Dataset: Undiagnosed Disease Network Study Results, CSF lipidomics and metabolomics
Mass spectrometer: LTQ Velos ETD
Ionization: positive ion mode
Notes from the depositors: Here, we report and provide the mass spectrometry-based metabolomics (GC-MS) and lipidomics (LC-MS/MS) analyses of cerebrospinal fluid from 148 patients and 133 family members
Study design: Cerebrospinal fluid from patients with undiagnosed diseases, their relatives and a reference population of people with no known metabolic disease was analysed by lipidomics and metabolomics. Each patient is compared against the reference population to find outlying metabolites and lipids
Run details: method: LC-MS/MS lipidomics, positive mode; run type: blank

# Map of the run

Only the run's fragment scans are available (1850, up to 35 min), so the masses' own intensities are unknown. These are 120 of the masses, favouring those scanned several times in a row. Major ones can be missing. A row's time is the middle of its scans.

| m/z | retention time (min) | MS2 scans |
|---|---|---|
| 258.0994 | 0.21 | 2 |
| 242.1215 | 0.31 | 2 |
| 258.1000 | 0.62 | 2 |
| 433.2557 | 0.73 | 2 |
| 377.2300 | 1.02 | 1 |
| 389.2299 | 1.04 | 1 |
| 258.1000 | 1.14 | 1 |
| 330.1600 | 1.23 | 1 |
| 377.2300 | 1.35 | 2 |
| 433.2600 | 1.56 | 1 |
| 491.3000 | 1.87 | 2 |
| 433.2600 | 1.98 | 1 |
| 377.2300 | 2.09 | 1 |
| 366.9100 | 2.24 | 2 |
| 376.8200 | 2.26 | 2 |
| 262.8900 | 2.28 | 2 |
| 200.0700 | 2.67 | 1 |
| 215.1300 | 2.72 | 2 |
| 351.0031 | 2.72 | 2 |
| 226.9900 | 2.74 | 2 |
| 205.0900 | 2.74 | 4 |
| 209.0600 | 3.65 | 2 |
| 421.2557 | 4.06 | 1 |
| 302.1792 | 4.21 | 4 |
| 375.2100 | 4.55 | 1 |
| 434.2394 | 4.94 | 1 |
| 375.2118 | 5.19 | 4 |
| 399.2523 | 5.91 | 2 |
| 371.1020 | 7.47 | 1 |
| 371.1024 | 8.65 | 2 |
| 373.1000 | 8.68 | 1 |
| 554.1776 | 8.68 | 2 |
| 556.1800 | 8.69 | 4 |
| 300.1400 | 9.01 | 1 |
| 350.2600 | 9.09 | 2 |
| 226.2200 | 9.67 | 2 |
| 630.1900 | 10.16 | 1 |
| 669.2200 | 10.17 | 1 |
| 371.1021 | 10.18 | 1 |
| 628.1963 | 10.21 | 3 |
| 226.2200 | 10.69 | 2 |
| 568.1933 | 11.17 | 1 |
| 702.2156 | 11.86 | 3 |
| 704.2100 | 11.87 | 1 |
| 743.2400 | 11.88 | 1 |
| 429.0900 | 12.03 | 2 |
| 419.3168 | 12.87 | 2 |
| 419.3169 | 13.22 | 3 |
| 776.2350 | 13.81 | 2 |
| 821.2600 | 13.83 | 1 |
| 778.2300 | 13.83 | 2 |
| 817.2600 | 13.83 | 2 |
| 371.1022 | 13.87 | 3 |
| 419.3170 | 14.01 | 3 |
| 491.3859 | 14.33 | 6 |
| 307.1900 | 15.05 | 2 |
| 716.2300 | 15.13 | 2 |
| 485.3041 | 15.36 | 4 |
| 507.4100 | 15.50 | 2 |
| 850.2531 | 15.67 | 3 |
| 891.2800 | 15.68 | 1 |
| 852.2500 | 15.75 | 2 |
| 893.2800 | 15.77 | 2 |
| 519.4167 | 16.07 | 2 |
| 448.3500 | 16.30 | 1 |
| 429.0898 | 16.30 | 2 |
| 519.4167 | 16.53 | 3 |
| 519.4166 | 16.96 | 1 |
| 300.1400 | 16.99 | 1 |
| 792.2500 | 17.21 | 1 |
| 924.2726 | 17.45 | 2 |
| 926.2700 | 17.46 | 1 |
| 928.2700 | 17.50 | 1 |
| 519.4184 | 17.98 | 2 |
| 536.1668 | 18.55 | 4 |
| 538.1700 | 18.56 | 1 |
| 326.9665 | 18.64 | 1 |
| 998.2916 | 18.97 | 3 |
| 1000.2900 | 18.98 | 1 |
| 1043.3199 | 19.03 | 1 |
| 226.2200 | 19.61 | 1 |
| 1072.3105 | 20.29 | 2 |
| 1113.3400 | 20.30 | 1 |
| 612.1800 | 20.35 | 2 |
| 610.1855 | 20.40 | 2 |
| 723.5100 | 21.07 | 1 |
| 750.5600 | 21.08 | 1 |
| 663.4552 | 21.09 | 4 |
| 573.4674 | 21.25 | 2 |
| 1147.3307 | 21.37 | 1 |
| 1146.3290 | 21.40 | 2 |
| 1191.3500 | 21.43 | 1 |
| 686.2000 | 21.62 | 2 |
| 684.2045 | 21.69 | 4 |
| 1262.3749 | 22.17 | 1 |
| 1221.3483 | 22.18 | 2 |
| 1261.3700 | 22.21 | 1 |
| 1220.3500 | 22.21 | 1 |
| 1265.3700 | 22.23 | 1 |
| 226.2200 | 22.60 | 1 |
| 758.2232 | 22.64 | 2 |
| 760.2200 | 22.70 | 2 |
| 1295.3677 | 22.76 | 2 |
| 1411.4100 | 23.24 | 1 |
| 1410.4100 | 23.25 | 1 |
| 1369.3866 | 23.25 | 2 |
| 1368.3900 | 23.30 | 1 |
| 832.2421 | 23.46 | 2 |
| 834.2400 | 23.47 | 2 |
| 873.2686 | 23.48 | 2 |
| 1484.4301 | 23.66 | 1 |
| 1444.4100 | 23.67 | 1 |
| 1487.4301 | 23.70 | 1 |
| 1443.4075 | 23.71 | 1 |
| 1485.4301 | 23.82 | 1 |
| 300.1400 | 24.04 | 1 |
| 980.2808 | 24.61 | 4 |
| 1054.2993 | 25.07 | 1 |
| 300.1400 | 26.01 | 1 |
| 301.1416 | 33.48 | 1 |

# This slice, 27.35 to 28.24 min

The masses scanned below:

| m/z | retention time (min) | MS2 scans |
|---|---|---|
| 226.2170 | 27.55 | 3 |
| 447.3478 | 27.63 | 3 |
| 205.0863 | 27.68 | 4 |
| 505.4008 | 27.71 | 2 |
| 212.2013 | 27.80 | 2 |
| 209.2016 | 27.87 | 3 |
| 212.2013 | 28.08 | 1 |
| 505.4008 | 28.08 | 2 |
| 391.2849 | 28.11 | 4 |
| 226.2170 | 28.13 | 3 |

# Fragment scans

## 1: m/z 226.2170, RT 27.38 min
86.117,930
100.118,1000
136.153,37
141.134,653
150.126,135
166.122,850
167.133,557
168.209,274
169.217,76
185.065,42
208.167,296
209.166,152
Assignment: Best ion formula, uncertain: C14H28NO+. This scan alone may not settle the call. Some main peaks are unassigned, so the spectrum may be mixed.

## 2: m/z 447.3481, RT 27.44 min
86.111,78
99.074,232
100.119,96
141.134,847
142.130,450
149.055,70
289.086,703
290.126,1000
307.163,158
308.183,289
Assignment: Best ion formula, uncertain: C28H47O4+. This scan alone may not settle the call. Some main peaks are unassigned, so the spectrum may be mixed.

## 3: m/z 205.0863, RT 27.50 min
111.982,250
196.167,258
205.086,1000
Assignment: Best ion formula, uncertain: C12H13O3+. This scan alone may not settle the call.

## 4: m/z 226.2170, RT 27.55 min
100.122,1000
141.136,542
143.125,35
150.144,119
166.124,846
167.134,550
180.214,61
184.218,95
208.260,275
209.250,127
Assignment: Best ion formula, uncertain: C14H28NO+. This scan alone may not settle the call. Some main peaks are unassigned, so the spectrum may be mixed.

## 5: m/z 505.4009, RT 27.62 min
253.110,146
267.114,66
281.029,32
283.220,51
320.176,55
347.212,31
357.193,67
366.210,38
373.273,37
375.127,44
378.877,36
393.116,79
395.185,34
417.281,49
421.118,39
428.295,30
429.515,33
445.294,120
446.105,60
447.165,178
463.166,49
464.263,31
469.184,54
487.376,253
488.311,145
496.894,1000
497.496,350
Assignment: Best ion formula, uncertain: C30H53N2O4+. This scan alone may not settle the call. Some main peaks are unassigned, so the spectrum may be mixed.

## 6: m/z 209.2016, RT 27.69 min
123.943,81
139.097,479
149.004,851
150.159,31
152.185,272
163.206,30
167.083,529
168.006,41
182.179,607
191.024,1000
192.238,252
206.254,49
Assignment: Best ion formula, uncertain: C13H25N2+. This scan alone may not settle the call. Some main peaks are unassigned, so the spectrum may be mixed.

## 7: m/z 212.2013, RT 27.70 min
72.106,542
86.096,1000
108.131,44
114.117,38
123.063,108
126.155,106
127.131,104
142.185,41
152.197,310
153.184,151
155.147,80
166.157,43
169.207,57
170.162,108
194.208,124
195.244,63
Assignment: Best ion formula, uncertain: C13H26NO+.

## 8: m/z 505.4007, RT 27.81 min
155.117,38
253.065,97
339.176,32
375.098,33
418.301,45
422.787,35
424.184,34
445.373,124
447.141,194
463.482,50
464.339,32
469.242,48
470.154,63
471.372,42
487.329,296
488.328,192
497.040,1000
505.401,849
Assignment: Best ion formula, uncertain: C30H53N2O4+. This scan alone may not settle the call. Some main peaks are unassigned, so the spectrum may be mixed.

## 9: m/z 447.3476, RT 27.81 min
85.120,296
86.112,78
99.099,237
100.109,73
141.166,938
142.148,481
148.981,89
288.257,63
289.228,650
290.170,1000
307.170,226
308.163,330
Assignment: Best ion formula, uncertain: C28H47O4+. This scan alone may not settle the call. Some main peaks are unassigned, so the spectrum may be mixed.

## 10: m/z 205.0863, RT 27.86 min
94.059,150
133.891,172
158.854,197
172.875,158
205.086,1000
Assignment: Best ion formula, uncertain: C12H13O3+. This scan alone may not settle the call.

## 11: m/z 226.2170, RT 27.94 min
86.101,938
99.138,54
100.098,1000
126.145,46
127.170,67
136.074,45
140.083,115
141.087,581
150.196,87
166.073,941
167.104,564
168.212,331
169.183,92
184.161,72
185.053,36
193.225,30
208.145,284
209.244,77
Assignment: Best ion formula, uncertain: C14H28NO+. This scan alone may not settle the call. Some main peaks are unassigned, so the spectrum may be mixed.

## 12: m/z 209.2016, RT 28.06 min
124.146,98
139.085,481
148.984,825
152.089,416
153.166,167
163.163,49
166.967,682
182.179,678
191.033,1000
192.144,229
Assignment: The ion is C13H25N2+. This scan alone may not settle the call. Some main peaks are unassigned, so the spectrum may be mixed.

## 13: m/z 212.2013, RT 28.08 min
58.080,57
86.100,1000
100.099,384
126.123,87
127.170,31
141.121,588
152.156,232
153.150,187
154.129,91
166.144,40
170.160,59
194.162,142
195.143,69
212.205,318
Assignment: Best ion formula, uncertain: C13H26NO+. This scan alone may not settle the call. Some main peaks are unassigned, so the spectrum may be mixed.

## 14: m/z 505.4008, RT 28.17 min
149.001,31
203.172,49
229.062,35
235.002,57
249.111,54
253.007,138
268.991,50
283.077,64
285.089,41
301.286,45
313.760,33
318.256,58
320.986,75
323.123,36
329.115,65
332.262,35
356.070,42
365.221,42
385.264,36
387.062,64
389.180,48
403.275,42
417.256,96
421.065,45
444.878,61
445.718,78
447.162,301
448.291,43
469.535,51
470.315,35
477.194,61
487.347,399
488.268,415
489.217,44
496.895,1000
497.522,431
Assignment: Best ion formula, uncertain: C30H53N2O4+. This scan alone may not settle the call. Some main peaks are unassigned, so the spectrum may be mixed.

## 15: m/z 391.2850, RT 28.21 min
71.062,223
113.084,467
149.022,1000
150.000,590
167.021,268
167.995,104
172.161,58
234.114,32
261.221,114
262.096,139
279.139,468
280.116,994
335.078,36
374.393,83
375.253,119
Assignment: Best ion formula, uncertain: C24H39O4+. Some main peaks are unassigned, so the spectrum may be mixed.

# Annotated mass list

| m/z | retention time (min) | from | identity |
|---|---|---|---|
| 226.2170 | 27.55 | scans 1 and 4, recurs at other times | tentatively C14H28NO+ (the spectrum may be mixed) (perhaps background, or a peak's tail) |
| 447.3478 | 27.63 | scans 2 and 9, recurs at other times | tentatively C28H47O4+ (the spectrum may be mixed) (perhaps background, or a peak's tail) |
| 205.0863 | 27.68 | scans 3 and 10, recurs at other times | tentatively C12H13O3+ (perhaps background, or a peak's tail) |
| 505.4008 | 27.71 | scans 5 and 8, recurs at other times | tentatively C30H53N2O4+ (the spectrum may be mixed) (perhaps background, or a peak's tail) |
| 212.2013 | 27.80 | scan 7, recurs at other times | tentatively C13H26NO+ (perhaps background, or a peak's tail) |
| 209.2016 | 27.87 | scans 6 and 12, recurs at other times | tentatively C13H25N2+ (the spectrum may be mixed) (perhaps background, or a peak's tail) |
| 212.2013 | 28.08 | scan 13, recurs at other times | tentatively C13H26NO+ (the spectrum may be mixed) (perhaps background, or a peak's tail) |
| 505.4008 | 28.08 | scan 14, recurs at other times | tentatively C30H53N2O4+ (the spectrum may be mixed) (perhaps background, or a peak's tail) |
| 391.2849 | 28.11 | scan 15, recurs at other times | tentatively C24H39O4+ (the spectrum may be mixed) (perhaps background, or a peak's tail) |
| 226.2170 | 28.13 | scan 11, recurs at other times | tentatively C14H28NO+ (the spectrum may be mixed) (perhaps background, or a peak's tail) |